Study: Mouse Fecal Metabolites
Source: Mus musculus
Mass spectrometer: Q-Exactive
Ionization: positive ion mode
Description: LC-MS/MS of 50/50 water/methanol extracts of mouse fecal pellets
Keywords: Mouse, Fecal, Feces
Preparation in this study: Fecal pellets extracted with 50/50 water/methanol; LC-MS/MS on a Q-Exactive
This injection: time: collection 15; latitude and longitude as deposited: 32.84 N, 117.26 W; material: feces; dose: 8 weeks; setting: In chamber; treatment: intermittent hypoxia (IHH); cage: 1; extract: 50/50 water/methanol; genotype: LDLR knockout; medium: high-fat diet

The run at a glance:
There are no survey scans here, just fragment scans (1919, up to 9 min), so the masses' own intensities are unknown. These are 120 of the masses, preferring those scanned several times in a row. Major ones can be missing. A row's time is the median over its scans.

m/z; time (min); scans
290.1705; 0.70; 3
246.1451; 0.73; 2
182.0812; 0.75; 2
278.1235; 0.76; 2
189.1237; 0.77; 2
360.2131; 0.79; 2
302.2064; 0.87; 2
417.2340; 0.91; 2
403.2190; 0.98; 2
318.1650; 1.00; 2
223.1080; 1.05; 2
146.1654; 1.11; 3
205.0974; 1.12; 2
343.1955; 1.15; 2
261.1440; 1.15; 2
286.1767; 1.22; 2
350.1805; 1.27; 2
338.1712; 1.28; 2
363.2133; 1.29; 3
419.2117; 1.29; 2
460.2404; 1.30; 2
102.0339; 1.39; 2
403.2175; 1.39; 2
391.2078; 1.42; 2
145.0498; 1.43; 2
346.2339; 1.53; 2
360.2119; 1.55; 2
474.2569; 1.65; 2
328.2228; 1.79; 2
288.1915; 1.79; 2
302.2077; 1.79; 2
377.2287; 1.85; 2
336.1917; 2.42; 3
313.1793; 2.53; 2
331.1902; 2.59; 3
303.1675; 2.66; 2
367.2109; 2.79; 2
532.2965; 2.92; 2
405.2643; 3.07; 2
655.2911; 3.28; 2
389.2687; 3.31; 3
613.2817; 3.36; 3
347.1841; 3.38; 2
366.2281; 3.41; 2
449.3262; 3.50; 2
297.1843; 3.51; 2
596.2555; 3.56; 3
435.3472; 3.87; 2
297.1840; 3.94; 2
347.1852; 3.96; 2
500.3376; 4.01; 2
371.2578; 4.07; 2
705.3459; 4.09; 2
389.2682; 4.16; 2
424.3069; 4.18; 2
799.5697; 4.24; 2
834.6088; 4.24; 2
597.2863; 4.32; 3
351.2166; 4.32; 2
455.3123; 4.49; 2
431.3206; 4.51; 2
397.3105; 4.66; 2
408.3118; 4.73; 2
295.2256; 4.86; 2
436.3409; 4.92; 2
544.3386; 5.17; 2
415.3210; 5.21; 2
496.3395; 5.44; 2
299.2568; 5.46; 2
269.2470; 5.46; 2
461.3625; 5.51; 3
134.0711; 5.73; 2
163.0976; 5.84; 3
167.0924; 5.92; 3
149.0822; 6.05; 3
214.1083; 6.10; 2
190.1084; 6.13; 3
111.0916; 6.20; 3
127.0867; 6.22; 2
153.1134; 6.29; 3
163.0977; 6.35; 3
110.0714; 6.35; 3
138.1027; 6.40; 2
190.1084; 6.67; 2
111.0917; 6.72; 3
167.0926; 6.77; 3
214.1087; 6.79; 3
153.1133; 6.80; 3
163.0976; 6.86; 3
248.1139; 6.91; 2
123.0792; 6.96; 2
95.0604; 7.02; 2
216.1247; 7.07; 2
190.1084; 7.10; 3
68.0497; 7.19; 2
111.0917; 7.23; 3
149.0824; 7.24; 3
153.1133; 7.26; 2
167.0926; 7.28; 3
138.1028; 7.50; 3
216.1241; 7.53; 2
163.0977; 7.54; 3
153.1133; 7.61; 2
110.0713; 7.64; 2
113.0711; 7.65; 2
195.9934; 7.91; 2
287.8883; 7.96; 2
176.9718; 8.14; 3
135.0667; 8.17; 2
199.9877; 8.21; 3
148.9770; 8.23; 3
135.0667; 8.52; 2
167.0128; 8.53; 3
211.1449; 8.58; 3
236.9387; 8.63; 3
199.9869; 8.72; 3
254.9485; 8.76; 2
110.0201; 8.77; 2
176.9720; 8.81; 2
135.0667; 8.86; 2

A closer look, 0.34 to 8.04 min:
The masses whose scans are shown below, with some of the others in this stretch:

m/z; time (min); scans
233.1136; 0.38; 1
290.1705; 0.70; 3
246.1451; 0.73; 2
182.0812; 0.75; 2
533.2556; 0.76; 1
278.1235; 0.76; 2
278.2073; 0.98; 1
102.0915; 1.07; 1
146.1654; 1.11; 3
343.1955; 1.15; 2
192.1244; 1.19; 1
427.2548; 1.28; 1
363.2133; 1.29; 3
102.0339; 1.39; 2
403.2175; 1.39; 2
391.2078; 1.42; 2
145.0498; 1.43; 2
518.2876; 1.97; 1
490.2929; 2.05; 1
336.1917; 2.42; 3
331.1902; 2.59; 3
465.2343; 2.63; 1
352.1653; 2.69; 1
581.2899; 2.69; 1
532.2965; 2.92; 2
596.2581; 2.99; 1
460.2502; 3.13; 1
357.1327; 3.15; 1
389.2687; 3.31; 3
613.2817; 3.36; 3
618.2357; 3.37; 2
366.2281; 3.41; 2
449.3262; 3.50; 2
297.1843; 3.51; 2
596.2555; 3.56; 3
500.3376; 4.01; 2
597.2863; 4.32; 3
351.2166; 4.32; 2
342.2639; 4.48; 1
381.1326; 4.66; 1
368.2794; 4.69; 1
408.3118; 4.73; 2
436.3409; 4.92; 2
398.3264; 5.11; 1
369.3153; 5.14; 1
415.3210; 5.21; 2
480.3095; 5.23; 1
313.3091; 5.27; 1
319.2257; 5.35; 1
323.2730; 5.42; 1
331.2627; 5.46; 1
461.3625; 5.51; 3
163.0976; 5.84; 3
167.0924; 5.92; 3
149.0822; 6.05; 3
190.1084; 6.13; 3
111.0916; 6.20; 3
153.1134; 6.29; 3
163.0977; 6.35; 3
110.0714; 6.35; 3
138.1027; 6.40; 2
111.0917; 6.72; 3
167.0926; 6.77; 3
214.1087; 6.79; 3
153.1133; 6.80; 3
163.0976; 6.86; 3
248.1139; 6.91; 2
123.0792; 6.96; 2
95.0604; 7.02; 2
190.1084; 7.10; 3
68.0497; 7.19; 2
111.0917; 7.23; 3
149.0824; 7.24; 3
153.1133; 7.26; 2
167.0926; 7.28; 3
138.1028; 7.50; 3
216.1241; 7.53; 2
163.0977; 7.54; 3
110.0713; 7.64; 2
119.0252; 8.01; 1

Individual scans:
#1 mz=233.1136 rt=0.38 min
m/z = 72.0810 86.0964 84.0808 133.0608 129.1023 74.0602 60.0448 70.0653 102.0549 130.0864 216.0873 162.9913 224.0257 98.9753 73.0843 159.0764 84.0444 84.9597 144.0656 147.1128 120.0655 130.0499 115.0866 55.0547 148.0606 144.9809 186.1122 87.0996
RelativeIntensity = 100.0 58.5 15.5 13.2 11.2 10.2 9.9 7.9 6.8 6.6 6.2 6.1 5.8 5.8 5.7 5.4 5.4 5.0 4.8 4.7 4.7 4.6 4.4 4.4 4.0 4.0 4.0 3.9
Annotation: C9H17N2O5+; most likely C9H16N2O5 as [M+H]+. No structure assigned. Likely class: Carboxylic acids and derivatives.
Peak formulas, by exact mass: 55.0547 = C4H7+; 60.0448 = C2H6NO+; 70.0653 = C4H8N+; 72.0810 = C4H10N+; 74.0602 = C3H8NO+; 84.0444 = C4H6NO+; 84.0808 = C5H10N+; 86.0964 = C5H12N+; 102.0549 = C4H8NO2+; 115.0866 = C5H11N2O+; 120.0655 = C4H10NO3+; 129.1023 = C6H13N2O+; 130.0499 = C5H8NO3+; 130.0864 = C6H12NO2+; 133.0608 = C4H9N2O3+; 144.0656 = C6H10NO3+ (loss of C3H7NO2); 147.1128 = C6H15N2O2+ (loss of C3H2O3); 148.0606 = C5H10NO4+ (loss of C4H7NO); 159.0764 = C6H11N2O3+ (loss of C3H6O2); 216.0873 = C9H14NO5+ (loss of NH3)

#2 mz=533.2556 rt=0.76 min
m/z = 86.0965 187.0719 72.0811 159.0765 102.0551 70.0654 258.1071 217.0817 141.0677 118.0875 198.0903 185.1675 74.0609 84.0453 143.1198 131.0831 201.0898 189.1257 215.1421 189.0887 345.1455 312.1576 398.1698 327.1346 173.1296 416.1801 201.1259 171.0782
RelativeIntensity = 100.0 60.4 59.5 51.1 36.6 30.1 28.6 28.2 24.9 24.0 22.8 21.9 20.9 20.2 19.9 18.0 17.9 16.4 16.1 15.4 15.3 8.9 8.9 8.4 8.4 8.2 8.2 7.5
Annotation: By mass alone: 159.0765 C6H11N2O3+, 102.0551 C4H8NO2+, 86.0965 C5H12N+, 84.0453 C4H6NO+, 74.0609 C3H8NO+, 72.0811 C4H10N+, 70.0654 C4H8N+. Possible markers: 86.0965 (leucine or isoleucine immonium), 84.0453 (glutamate or glutamine fragment), 70.0654 (proline immonium). No confident formula. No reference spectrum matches.

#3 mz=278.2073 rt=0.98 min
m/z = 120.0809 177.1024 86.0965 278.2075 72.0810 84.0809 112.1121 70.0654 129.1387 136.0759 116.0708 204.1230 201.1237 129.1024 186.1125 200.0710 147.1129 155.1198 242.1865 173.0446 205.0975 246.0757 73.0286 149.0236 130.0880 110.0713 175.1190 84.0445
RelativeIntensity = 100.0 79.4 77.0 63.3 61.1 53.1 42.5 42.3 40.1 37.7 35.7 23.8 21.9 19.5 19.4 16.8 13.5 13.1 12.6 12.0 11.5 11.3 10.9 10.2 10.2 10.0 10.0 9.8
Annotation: The ion is C12H28N3O4+. This ion alone may not settle the call.
Peak formulas, by exact mass: 70.0654 = C4H8N+; 72.0810 = C4H10N+; 73.0286 = C3H5O2+; 84.0445 = C4H6NO+; 84.0809 = C5H10N+; 86.0965 = C5H12N+; 110.0713 = C5H8N3+; 112.1121 = C7H14N+; 116.0708 = C5H10NO2+; 120.0809 = C8H10N+; 129.1024 = C6H13N2O+; 129.1387 = C7H17N2+; 136.0759 = C8H10NO+; 147.1129 = C6H15N2O2+; 186.1125 = C9H16NO3+; 201.1237 = C9H17N2O3+; 204.1230 = C9H18NO4+ (loss of C3H10N2); 242.1865 = C12H24N3O2+ (loss of 2 H2O); 278.2075 = precursor

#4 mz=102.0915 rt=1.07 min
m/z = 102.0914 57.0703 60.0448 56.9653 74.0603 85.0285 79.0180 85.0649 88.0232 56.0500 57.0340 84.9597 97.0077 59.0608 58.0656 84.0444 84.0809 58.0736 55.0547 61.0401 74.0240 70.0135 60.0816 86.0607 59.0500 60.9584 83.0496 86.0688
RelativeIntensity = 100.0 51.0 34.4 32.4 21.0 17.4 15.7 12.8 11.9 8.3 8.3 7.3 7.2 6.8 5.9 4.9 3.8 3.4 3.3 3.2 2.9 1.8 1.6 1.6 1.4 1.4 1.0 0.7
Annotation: The ion is C5H12NO+.
Peak formulas, by exact mass: 55.0547 = C4H7+ (loss of CH5NO); 56.0500 = C3H6N+ (loss of C2H6O); 57.0340 = C3H5O+ (loss of C2H7N); 57.0703 = C4H9+ (loss of CH3NO); 58.0656 = C3H8N+ (loss of C2H4O); 60.0448 = C2H6NO+ (loss of C3H6); 74.0603 = C3H8NO+ (loss of C2H4); 84.0809 = C5H10N+ (loss of H2O); 85.0649 = C5H9O+ (loss of NH3); 102.0914 = precursor

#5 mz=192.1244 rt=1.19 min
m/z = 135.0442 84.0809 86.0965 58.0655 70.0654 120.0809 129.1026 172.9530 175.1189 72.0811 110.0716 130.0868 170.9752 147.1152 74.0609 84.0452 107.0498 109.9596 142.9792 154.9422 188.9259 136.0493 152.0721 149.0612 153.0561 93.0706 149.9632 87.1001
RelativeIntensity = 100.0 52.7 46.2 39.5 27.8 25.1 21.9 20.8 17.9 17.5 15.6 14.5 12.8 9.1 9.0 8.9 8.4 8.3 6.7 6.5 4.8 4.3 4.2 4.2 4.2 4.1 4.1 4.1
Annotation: Best ion formula, uncertain: C9H14N5+.
Peak formulas, by exact mass: 58.0655 = C3H8N+; 70.0654 = C4H8N+; 72.0811 = C4H10N+; 84.0809 = C5H10N+; 86.0965 = C5H12N+; 110.0716 = C5H8N3+ (loss of C4H6N2)

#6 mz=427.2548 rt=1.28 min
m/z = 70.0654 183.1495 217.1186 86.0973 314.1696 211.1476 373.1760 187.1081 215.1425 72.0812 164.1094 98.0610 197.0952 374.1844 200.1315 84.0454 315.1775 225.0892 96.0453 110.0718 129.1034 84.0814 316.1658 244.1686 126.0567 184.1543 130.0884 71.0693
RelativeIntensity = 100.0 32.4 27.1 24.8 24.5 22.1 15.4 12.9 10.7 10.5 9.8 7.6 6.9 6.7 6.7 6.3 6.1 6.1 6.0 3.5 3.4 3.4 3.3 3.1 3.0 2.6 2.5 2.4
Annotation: C20H35N4O6+; most likely C20H34N4O6 as [M+H]+. No structure assigned. Likely class: Polypeptides.
Peak formulas, by exact mass: 70.0654 = C4H8N+; 72.0812 = C4H10N+; 86.0973 = C5H12N+; 96.0453 = C5H6NO+; 98.0610 = C5H8NO+; 183.1495 = C10H19N2O+; 187.1081 = C8H15N2O3+; 197.0952 = C14H13O+; 211.1476 = C16H19+; 215.1425 = C15H19O+; 217.1186 = C9H17N2O4+; 314.1696 = C14H24N3O5+
Candidates for C20H34N4O6 [M+H]+, with the chance of each: CC(C)CC(N)C(=O)N1CCCC1C(=O)N1CCCC1C(=O)NC(C(=O)O)C(C)O (in silico) 0.05; CCC(C)C(N)C(=O)N1CCCC1C(=O)N1CCCC1C(=O)NC(C(=O)O)C(C)O (in silico) 0.05; none of these 0.90

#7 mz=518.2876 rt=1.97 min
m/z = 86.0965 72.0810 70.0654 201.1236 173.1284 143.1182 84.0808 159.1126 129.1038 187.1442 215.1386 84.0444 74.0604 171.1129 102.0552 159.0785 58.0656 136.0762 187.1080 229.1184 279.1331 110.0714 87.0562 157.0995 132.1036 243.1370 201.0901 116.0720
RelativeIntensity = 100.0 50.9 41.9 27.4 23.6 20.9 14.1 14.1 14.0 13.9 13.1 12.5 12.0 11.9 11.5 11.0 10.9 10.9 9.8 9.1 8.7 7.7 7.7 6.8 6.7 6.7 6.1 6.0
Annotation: By mass alone: 143.1182 C7H15N2O+, 136.0762 C8H10NO+, 102.0552 C4H8NO2+, 87.0562 C3H7N2O+, 86.0965 C5H12N+, 84.0808 C5H10N+, 84.0444 C4H6NO+, 74.0604 C3H8NO+, 72.0810 C4H10N+, 70.0654 C4H8N+, 58.0656 C3H8N+. Possible markers: 86.0965 (leucine or isoleucine immonium), 70.0654 (proline immonium). No confident formula. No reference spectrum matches.

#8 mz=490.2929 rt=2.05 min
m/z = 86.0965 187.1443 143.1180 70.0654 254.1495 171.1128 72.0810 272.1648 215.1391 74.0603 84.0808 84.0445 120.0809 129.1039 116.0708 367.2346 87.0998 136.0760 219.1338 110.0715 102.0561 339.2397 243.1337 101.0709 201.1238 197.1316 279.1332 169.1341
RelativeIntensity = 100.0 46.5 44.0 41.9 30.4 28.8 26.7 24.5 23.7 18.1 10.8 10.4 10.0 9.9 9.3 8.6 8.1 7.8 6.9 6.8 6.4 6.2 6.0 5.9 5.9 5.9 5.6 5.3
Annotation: By mass alone: 169.1341 C9H17N2O+, 136.0760 C8H10NO+, 120.0809 C8H10N+, 116.0708 C5H10NO2+, 101.0709 C4H9N2O+, 86.0965 C5H12N+, 84.0808 C5H10N+, 84.0445 C4H6NO+, 74.0603 C3H8NO+, 72.0810 C4H10N+, 70.0654 C4H8N+. Possible markers: 86.0965 (leucine or isoleucine immonium), 70.0654 (proline immonium). No confident formula. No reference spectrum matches.

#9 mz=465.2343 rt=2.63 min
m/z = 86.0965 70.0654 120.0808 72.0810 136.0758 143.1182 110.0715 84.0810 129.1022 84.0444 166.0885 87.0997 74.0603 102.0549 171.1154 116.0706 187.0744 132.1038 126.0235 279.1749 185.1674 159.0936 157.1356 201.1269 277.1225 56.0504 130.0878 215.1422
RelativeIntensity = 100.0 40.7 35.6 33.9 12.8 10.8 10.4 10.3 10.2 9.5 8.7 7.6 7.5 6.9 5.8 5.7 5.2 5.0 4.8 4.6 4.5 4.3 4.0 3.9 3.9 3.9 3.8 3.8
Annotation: C22H33N4O7+; most likely C22H32N4O7 as [M+H]+. No structure assigned. Likely class: Polypeptides.
Peak formulas, by exact mass: 70.0654 = C4H8N+; 72.0810 = C4H10N+; 74.0603 = C3H8NO+; 84.0444 = C4H6NO+; 84.0810 = C5H10N+; 86.0965 = C5H12N+; 102.0549 = C4H8NO2+; 110.0715 = C5H8N3+; 116.0706 = C5H10NO2+; 120.0808 = C8H10N+; 129.1022 = C6H13N2O+; 136.0758 = C8H10NO+; 143.1182 = C7H15N2O+; 279.1749 = C20H23O+

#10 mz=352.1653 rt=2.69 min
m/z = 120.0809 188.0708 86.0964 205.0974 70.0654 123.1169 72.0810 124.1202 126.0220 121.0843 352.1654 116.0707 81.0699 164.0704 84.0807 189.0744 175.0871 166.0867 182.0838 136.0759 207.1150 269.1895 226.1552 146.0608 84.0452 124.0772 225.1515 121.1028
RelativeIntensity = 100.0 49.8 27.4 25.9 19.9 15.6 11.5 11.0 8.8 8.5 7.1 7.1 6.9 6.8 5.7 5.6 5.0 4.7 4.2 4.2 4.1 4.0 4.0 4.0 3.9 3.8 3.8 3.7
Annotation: [M+H]+ of C20H21N3O3. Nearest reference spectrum H-phe-trp-oh, c1cccc2[nH]cc(CC(NC(=O)C(N)Cc3ccccc3)C(=O)O)c12; the fit is partial, so an isomer is as likely. Belongs to Organic acids and derivatives / Carboxylic acids and derivatives.
Peak formulas, by exact mass: 70.0654 = C4H8N+; 72.0810 = C4H10N+; 84.0452 = C4H6NO+; 84.0807 = C5H10N+; 86.0964 = C5H12N+; 116.0707 = C5H10NO2+; 120.0809 = C8H10N+; 146.0608 = C9H8NO+; 166.0867 = C9H12NO2+; 175.0871 = C10H11N2O+; 188.0708 = C11H10NO2+; 205.0974 = C11H13N2O2+; 352.1654 = precursor

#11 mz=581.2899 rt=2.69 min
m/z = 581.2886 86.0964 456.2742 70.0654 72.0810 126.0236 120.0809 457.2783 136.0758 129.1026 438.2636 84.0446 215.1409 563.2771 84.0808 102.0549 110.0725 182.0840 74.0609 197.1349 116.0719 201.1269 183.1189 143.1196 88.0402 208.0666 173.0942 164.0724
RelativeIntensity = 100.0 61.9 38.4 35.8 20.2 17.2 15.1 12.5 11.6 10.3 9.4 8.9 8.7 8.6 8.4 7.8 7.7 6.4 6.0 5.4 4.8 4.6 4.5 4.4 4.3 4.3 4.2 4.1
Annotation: C28H35F2N10O2+ fits the precursor's mass; [M+H]+ of C28H34F2N10O2. Structure not assigned.
Peak formulas, by exact mass: 70.0654 = C4H8N+; 72.0810 = C4H10N+; 74.0609 = C3H8NO+; 84.0446 = C4H6NO+; 84.0808 = C5H10N+; 86.0964 = C5H12N+; 88.0402 = C3H6NO2+; 102.0549 = C4H8NO2+; 120.0809 = C8H10N+; 129.1026 = C6H13N2O+; 136.0758 = C8H10NO+; 197.1349 = C9H19F2O2+; 215.1409 = C8H16FN6+; 438.2636 = C23H32N7O2+; 563.2771 = C28H33F2N10O+ (loss of H2O); 581.2886 = precursor

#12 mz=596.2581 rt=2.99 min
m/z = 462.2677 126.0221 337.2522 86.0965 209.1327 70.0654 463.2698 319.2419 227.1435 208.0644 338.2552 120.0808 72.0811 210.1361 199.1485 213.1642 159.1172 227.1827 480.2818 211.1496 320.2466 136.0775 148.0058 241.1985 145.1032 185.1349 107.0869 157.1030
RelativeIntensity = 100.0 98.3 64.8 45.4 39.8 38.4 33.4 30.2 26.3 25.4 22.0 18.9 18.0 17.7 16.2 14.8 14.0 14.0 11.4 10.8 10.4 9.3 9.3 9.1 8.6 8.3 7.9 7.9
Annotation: Tentatively 3-Sulfocholyltaurine, CC(CCC(=O)NCCS(=O)(=O)O)C1CCC2C3C(O)CC4CC(OS(=O)(=O)O)CCC4(C)C3CC(O)C12C or a related isomer (C26H45NO10S2, [M+H]+). Likely class: Steroids and steroid derivatives.
Peak formulas, by exact mass: 70.0654 = C4H8N+; 72.0811 = C4H10N+; 86.0965 = C5H12N+; 120.0808 = C8H10N+; 126.0221 = C2H8NO3S+; 148.0058 = C4H6NO3S+; 159.1172 = C12H15+; 185.1349 = C11H21S+; 199.1485 = C15H19+; 208.0644 = C7H14NO4S+; 209.1327 = C16H17+; 213.1642 = C16H21+; 227.1435 = C16H19O+; 227.1827 = C14H27S+; 241.1985 = C15H29S+; 319.2419 = C24H31+; 337.2522 = C24H33O+; 462.2677 = C22H40NO9+
Candidates for C26H45NO10S2 [M+H]+, with the chance of each: 3-Sulfocholyltaurine, CC(CCC(=O)NCCS(=O)(=O)O)C1CCC2C3C(O)CC4CC(OS(=O)(=O)O)CCC4(C)C3CC(O)C12C 0.22; CC(CCC(=O)NCCS(=O)(=O)O)C1CCC2C3C(OS(=O)(=O)O)CC4CC(O)CCC4(C)C3CC(O)C12C 0.12; CC(CCC(=O)NCCS(=O)(=O)O)C1CCC2C3C(OS(=O)(=O)O)C(O)C4CC(O)CCC4(C)C3CCC12C 0.04; none of these 0.62

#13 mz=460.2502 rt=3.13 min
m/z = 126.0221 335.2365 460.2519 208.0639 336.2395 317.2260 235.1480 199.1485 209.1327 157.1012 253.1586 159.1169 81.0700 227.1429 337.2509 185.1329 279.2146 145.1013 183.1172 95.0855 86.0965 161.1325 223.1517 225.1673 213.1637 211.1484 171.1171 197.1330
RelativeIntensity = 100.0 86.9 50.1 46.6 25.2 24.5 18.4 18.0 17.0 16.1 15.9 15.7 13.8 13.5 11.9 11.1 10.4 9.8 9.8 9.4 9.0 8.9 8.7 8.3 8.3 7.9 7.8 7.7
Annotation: Best ion formula, uncertain: C26H38NO4S+.
Peak formulas, by exact mass: 81.0700 = C6H9+; 86.0965 = C5H12N+; 95.0855 = C7H11+; 126.0221 = C2H8NO3S+; 145.1013 = C11H13+; 157.1012 = C12H13+; 159.1169 = C12H15+; 161.1325 = C12H17+; 171.1171 = C13H15+; 183.1172 = C14H15+; 185.1329 = C14H17+; 197.1330 = C15H17+; 199.1485 = C15H19+; 208.0639 = C7H14NO4S+; 209.1327 = C16H17+; 211.1484 = C16H19+; 213.1637 = C16H21+; 223.1517 = C14H23S+; 225.1673 = C14H25S+; 227.1429 = C16H19O+; 235.1480 = C18H19+; 253.1586 = C18H21O+; 279.2146 = C18H31S+; 317.2260 = C24H29+; 335.2365 = C24H31O+; 337.2509 = C24H33O+; 460.2519 = precursor

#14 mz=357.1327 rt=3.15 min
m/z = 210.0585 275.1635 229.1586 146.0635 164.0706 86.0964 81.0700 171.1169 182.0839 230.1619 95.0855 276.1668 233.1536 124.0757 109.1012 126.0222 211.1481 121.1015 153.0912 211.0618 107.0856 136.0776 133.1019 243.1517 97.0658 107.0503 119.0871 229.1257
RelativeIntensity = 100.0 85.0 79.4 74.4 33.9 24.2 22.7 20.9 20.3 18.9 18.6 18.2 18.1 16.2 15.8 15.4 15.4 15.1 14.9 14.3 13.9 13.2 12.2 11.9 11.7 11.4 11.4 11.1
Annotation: By mass alone: 171.1169 C13H15+, 133.1019 C10H13+, 121.1015 C9H13+, 109.1012 C8H13+, 107.0856 C8H11+, 97.0658 C6H9O+, 95.0855 C7H11+, 86.0964 C5H12N+, 81.0700 C6H9+. Possible markers: 86.0964 (leucine or isoleucine immonium). No confident formula. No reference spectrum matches.

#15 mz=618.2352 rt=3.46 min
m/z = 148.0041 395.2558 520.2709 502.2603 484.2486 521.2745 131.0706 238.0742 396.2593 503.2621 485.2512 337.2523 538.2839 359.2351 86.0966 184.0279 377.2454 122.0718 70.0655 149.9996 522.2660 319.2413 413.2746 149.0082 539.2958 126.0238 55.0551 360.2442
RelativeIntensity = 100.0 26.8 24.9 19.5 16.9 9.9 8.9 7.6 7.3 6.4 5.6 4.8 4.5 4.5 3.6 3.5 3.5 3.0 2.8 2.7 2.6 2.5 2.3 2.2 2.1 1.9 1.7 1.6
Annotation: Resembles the [M+Na]+ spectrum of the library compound (CC(CCC(=O)NCCS(=O)(=O)O)C1CCC2C3CCC4CC(OS(=O)(=O)O)CCC4(C)C3CC(O)C12C, m/z 602.2428); the precursor differs by +O. Likely C26H45NO10S2, observed as [M+Na]+. The scaffold is a hypothesis.
Peak formulas, by exact mass: 148.0041 = C2H7NNaO3S+; 520.2709 = C26H43NNaO6S+ (loss of H2O4S); 522.2660 = C25H41NNaO9+ (loss of CH4OS2); 538.2839 = C26H45NNaO7S+ (loss of SO3)

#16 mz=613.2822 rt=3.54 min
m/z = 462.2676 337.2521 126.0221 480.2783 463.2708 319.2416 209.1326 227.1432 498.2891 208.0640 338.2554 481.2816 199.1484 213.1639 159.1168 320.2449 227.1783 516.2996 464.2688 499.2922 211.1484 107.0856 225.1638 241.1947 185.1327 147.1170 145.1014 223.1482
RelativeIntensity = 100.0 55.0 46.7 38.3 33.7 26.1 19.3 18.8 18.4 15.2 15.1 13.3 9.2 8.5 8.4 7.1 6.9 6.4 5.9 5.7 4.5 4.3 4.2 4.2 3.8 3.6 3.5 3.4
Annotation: Appears at about the same time as scan 15, and the two masses fit one molecule, C26H45NO10S2, as [M+Na]+ there and [M+NH4]+ here. Tentatively 3-Sulfocholyltaurine, CC(CCC(=O)NCCS(=O)(=O)O)C1CCC2C3C(O)CC4CC(OS(=O)(=O)O)CCC4(C)C3CC(O)C12C or a related isomer (C26H45NO10S2, [M+NH4]+).
Peak formulas, by exact mass: 107.0856 = C8H11+; 126.0221 = C2H8NO3S+; 159.1168 = C12H15+; 199.1484 = C15H19+; 208.0640 = C7H14NO4S+; 211.1484 = C16H19+; 213.1639 = C16H21+; 225.1638 = C17H21+; 227.1432 = C16H19O+; 227.1783 = C17H23+; 241.1947 = C18H25+; 462.2676 = C22H40NO9+; 464.2688 = C22H42NO7S+; 480.2783 = C22H42NO10+; 498.2891 = C23H48NO6S2+; 516.2996 = C26H46NO7S+ (loss of H3NO3S)
Candidates for C26H45NO10S2 [M+NH4]+, with the chance of each: 3-Sulfocholyltaurine, CC(CCC(=O)NCCS(=O)(=O)O)C1CCC2C3C(O)CC4CC(OS(=O)(=O)O)CCC4(C)C3CC(O)C12C 0.28; CC(CCC(=O)NCCS(=O)(=O)O)C1CCC2C3C(OS(=O)(=O)O)CC4CC(O)CCC4(C)C3CC(O)C12C 0.14; CC(CCC(=O)NCCS(=O)(=O)O)C1CCC2C3C(O)CC4CC(O)CCC4(C)C3CC(OS(=O)(=O)O)C12C (in silico) 0.03; none of these 0.55

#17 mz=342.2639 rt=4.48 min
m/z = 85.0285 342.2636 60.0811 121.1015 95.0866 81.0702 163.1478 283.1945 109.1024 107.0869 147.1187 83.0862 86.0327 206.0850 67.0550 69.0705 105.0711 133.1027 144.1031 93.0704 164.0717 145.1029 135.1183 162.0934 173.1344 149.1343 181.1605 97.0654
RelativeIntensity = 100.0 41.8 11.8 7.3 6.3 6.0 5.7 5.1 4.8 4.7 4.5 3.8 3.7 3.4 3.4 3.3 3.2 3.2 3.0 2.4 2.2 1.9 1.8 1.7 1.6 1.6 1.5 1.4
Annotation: The ion is C19H36NO4+. Likely class: Fatty Acyls.
Peak formulas, by exact mass: 60.0811 = C3H10N+; 81.0702 = C6H9+; 85.0285 = C4H5O2+; 121.1015 = C9H13+; 163.1478 = C12H19+; 342.2636 = precursor

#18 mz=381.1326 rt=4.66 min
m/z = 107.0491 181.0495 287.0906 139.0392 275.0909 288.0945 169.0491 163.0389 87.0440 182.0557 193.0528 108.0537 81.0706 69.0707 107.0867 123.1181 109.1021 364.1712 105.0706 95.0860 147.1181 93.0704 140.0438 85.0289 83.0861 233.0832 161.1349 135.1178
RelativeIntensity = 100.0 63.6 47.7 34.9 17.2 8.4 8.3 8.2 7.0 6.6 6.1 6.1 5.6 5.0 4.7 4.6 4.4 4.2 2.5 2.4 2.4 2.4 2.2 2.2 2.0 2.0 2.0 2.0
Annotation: C22H21O6+; most likely C22H20O6 as [M+H]+. No structure assigned. Likely class: Diarylheptanoids.
Peak formulas, by exact mass: 69.0707 = C5H9+; 81.0706 = C6H9+; 87.0440 = C4H7O2+; 107.0491 = C7H7O+; 109.1021 = C8H13+; 139.0392 = C7H7O3+; 163.0389 = C9H7O3+; 169.0491 = C8H9O4+; 181.0495 = C9H9O4+; 275.0909 = C15H15O5+; 287.0906 = C16H15O5+ (loss of C6H6O)
Candidates for C22H20O6 [M+H]+, with the chance of each: O=C(CCc1ccc(O)cc1)c1c(O)cc(O)c(Cc2ccccc2O)c1O (in silico) 0.17; CC(=O)c1c(O)c(Cc2ccccc2O)c(O)c(Cc2ccccc2O)c1O 0.04; none of these 0.79

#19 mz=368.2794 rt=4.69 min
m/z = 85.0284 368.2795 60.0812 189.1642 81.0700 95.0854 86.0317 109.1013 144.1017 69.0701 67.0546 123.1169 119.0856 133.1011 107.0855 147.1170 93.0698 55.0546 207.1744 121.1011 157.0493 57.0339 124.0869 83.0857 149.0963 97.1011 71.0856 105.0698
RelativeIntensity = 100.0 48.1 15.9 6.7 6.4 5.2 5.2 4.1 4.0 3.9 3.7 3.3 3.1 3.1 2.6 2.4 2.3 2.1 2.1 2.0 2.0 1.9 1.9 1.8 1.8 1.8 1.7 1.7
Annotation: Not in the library, but it fragments like CAR 18:2 offset by -56.0626 = -C4H8. Ion C21H38NO4+, neutral C21H37NO4. Most simply C4H8 fewer (shorter chain), position undetermined.
Peak formulas, by exact mass: 55.0546 = C4H7+; 57.0339 = C3H5O+; 60.0812 = C3H10N+; 67.0546 = C5H7+; 69.0701 = C5H9+; 81.0700 = C6H9+; 83.0857 = C6H11+; 85.0284 = C4H5O2+; 95.0854 = C7H11+; 97.1011 = C7H13+; 105.0698 = C8H9+; 109.1013 = C8H13+; 121.1011 = C9H13+; 123.1169 = C9H15+; 144.1017 = C7H14NO2+; 147.1170 = C11H15+; 157.0493 = C7H9O4+; 189.1642 = C14H21+; 207.1744 = C14H23O+; 368.2795 = precursor

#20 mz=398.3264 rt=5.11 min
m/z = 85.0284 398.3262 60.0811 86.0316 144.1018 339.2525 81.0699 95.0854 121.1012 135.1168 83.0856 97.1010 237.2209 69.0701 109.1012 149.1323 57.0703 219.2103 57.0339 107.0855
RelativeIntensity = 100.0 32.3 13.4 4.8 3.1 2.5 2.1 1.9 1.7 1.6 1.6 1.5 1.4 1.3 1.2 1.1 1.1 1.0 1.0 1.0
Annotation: The ion is C23H44NO4+. Likely class: Fatty Acyls.
Peak formulas, by exact mass: 60.0811 = C3H10N+; 85.0284 = C4H5O2+; 398.3262 = precursor

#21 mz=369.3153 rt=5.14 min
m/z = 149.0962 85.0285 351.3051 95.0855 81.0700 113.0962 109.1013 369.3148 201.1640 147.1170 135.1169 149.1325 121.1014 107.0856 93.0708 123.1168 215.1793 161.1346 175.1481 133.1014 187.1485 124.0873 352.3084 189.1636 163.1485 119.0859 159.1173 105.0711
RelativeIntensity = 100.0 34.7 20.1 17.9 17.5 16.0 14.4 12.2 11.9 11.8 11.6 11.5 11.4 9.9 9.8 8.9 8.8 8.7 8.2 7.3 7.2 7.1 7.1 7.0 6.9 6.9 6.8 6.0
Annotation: The ion is C26H41O+. Likely class: Steroids and steroid derivatives.
Peak formulas, by exact mass: 81.0700 = C6H9+; 93.0708 = C7H9+; 95.0855 = C7H11+; 107.0856 = C8H11+; 109.1013 = C8H13+; 113.0962 = C7H13O+; 119.0859 = C9H11+; 121.1014 = C9H13+; 123.1168 = C9H15+; 133.1014 = C10H13+; 135.1169 = C10H15+; 147.1170 = C11H15+; 149.0962 = C10H13O+; 149.1325 = C11H17+; 159.1173 = C12H15+; 163.1485 = C12H19+; 175.1481 = C13H19+; 187.1485 = C14H19+; 189.1636 = C14H21+; 201.1640 = C15H21+; 215.1793 = C16H23+; 351.3051 = C26H39+ (loss of H2O); 369.3148 = precursor

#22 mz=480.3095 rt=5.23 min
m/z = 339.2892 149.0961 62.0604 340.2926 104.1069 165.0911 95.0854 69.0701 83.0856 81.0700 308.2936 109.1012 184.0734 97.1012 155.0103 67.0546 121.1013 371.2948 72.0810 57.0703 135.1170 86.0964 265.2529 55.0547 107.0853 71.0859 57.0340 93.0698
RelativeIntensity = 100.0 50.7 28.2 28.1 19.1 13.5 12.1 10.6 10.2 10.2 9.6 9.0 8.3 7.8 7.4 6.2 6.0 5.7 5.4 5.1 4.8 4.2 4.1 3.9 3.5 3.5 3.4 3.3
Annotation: The ion is C23H47NO7P+. Likely class: Glycerophospholipids.
Peak formulas, by exact mass: 57.0703 = C4H9+; 62.0604 = C2H8NO+; 67.0546 = C5H7+; 69.0701 = C5H9+; 72.0810 = C4H10N+; 81.0700 = C6H9+; 83.0856 = C6H11+; 86.0964 = C5H12N+; 95.0854 = C7H11+; 97.1012 = C7H13+; 104.1069 = C5H14NO+; 109.1012 = C8H13+; 121.1013 = C9H13+; 135.1170 = C10H15+; 149.0961 = C10H13O+; 155.0103 = C3H8O5P+; 165.0911 = C10H13O2+; 184.0734 = C5H15NO4P+; 265.2529 = C18H33O+; 308.2936 = C20H38NO+; 339.2892 = C21H39O3+

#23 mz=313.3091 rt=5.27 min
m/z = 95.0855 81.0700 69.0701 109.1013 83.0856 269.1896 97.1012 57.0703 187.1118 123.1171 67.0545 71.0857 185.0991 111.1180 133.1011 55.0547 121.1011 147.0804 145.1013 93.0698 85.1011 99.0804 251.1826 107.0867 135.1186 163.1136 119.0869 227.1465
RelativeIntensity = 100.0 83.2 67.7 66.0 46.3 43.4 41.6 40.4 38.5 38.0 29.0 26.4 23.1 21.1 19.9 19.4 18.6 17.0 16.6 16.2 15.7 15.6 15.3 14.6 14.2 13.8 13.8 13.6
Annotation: C20H41O2+; most likely C20H40O2 as [M+H]+. No structure assigned.
Peak formulas, by exact mass: 55.0547 = C4H7+; 57.0703 = C4H9+; 67.0545 = C5H7+; 69.0701 = C5H9+; 71.0857 = C5H11+; 81.0700 = C6H9+; 83.0856 = C6H11+; 85.1011 = C6H13+; 93.0698 = C7H9+; 95.0855 = C7H11+; 97.1012 = C7H13+; 99.0804 = C6H11O+; 109.1013 = C8H13+; 121.1011 = C9H13+; 123.1171 = C9H15+

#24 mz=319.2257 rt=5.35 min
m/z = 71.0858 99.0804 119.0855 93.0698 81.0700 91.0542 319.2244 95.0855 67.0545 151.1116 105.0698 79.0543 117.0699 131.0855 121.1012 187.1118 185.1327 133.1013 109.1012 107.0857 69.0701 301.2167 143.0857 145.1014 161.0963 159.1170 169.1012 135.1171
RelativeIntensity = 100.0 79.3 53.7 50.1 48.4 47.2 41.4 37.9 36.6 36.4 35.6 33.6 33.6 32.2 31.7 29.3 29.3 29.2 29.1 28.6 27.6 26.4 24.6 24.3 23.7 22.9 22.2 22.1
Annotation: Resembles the [M+H-H2O]+ spectrum of FA 18:4;O (m/z 275.2006); the precursor differs by +C2H4O. That gives C20H31O3+. Treat the relationship as a lead only.
Peak formulas, by exact mass: 67.0545 = C5H7+; 69.0701 = C5H9+; 79.0543 = C6H7+; 81.0700 = C6H9+; 91.0542 = C7H7+; 93.0698 = C7H9+; 95.0855 = C7H11+; 99.0804 = C6H11O+; 105.0698 = C8H9+; 107.0857 = C8H11+; 109.1012 = C8H13+; 117.0699 = C9H9+; 119.0855 = C9H11+; 121.1012 = C9H13+; 131.0855 = C10H11+; 133.1013 = C10H13+; 135.1171 = C10H15+; 143.0857 = C11H11+; 145.1014 = C11H13+; 151.1116 = C10H15O+; 159.1170 = C12H15+; 161.0963 = C11H13O+; 169.1012 = C13H13+; 185.1327 = C14H17+; 187.1118 = C13H15O+; 301.2167 = C20H29O2+ (loss of H2O); 319.2244 = precursor

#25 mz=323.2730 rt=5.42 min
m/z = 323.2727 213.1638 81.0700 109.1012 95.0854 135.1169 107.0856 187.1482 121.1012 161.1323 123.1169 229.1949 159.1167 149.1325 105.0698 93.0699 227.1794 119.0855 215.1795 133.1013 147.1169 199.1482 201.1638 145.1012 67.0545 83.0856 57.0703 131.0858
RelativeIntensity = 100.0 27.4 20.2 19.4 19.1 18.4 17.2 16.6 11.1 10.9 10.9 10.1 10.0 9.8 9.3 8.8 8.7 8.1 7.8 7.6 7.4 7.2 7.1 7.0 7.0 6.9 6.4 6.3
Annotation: The ion is C24H35+.
Peak formulas, by exact mass: 57.0703 = C4H9+; 67.0545 = C5H7+; 81.0700 = C6H9+; 83.0856 = C6H11+; 93.0699 = C7H9+; 95.0854 = C7H11+; 105.0698 = C8H9+; 107.0856 = C8H11+; 109.1012 = C8H13+; 119.0855 = C9H11+; 121.1012 = C9H13+; 123.1169 = C9H15+; 131.0858 = C10H11+; 133.1013 = C10H13+; 135.1169 = C10H15+; 145.1012 = C11H13+; 147.1169 = C11H15+; 149.1325 = C11H17+; 159.1167 = C12H15+; 161.1323 = C12H17+; 187.1482 = C14H19+; 199.1482 = C15H19+; 201.1638 = C15H21+; 213.1638 = C16H21+; 215.1795 = C16H23+; 227.1794 = C17H23+ (loss of C7H12); 229.1949 = C17H25+ (loss of C7H10); 323.2727 = precursor

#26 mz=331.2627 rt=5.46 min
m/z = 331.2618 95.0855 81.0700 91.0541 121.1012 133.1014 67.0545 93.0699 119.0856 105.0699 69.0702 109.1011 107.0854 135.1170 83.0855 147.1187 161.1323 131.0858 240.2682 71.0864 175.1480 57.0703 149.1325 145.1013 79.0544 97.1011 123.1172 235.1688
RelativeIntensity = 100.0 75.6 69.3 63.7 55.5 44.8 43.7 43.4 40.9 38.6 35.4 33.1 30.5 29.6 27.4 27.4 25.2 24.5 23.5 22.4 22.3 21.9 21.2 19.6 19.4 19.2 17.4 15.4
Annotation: The ion is C22H35O2+.
Peak formulas, by exact mass: 57.0703 = C4H9+; 67.0545 = C5H7+; 69.0702 = C5H9+; 71.0864 = C5H11+; 79.0544 = C6H7+; 81.0700 = C6H9+; 83.0855 = C6H11+; 91.0541 = C7H7+; 93.0699 = C7H9+; 95.0855 = C7H11+; 97.1011 = C7H13+; 105.0699 = C8H9+; 107.0854 = C8H11+; 109.1011 = C8H13+; 119.0856 = C9H11+; 121.1012 = C9H13+; 123.1172 = C9H15+; 131.0858 = C10H11+; 133.1014 = C10H13+; 135.1170 = C10H15+; 145.1013 = C11H13+; 149.1325 = C11H17+; 161.1323 = C12H17+; 175.1480 = C13H19+; 235.1688 = C15H23O2+ (loss of C7H12); 331.2618 = precursor

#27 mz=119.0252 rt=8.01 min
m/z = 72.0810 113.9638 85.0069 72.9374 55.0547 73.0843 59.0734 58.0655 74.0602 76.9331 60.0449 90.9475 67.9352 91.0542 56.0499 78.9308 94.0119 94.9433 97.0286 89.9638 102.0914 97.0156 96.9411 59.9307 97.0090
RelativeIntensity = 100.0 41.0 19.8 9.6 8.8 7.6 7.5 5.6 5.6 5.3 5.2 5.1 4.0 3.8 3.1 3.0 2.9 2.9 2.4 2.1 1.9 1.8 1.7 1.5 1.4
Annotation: By mass alone: 55.0547 C4H7+. No confident formula. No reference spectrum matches.

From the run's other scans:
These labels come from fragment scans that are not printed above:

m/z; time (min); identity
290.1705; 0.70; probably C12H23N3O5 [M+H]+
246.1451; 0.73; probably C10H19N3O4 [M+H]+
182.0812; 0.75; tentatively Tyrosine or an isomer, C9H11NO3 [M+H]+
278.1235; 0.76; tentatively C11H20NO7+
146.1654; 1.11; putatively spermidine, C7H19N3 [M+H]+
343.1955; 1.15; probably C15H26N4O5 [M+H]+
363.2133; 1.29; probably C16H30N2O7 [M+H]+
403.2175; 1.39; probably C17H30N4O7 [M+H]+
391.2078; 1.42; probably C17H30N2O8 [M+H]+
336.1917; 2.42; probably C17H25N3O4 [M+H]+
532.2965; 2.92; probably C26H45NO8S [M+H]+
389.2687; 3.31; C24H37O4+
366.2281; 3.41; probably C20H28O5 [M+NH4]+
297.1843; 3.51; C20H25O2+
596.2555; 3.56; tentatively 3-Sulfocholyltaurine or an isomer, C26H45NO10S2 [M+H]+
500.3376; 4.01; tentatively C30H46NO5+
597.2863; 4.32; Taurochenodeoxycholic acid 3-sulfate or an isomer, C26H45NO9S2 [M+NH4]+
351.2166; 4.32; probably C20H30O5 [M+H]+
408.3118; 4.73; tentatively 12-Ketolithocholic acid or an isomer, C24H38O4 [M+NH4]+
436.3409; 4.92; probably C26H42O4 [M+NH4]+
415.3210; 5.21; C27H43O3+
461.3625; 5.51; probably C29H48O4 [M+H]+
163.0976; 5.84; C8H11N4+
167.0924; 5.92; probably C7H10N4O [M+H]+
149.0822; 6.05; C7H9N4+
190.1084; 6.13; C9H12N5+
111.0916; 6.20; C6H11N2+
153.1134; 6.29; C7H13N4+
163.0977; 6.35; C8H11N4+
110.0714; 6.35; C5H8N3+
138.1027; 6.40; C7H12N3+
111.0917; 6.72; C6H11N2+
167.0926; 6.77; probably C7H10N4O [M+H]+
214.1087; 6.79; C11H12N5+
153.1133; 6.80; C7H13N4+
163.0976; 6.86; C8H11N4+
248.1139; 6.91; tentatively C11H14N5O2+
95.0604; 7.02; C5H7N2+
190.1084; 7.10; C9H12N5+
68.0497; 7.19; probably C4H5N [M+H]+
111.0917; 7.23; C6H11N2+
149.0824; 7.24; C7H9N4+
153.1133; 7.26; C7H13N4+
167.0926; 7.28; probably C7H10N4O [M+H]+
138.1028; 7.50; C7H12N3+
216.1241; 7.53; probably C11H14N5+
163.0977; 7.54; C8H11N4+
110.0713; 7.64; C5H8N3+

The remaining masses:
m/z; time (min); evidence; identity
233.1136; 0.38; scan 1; probably C9H16N2O5 [M+H]+
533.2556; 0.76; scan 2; unlabelled
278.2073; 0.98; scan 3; probably C12H28N3O4+
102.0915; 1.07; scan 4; C5H12NO+
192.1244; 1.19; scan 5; tentatively C9H14N5+
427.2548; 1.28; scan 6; probably C20H34N4O6 [M+H]+
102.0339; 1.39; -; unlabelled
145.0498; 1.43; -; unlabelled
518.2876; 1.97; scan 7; unlabelled
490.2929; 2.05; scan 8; unlabelled
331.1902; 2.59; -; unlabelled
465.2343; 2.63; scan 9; probably C22H32N4O7 [M+H]+
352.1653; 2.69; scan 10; tentatively H-phe-trp-oh or an isomer, C20H21N3O3 [M+H]+
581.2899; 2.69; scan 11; probably C28H34F2N10O2 [M+H]+
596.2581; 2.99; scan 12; tentatively 3-Sulfocholyltaurine or an isomer, C26H45NO10S2 [M+H]+
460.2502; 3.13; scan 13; tentatively C26H38NO4S+
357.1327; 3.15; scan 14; unlabelled
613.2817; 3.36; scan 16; tentatively 3-Sulfocholyltaurine or an isomer, C26H45NO10S2 [M+NH4]+
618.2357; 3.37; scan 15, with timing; probably [M+Na]+ of the molecule that gives 613.2817 (tentatively 3-Sulfocholyltaurine or an isomer)
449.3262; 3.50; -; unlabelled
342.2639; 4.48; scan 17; C19H36NO4+
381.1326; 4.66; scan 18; probably C22H20O6 [M+H]+
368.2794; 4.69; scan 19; C21H38NO4+
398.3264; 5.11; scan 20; C23H44NO4+
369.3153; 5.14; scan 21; C26H41O+
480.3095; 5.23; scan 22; C23H47NO7P+
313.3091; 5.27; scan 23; probably C20H40O2 [M+H]+
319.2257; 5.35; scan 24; C20H31O3+
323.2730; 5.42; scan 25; C24H35+
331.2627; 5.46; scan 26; C22H35O2+
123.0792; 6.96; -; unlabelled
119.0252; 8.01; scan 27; unlabelled

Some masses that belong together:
- At 3.36 min, 2 masses probably come from one molecule, tentatively 3-Sulfocholyltaurine or an isomer (C26H45NO10S2): 613.2817 [M+NH4]+ and 618.2357 [M+Na]+.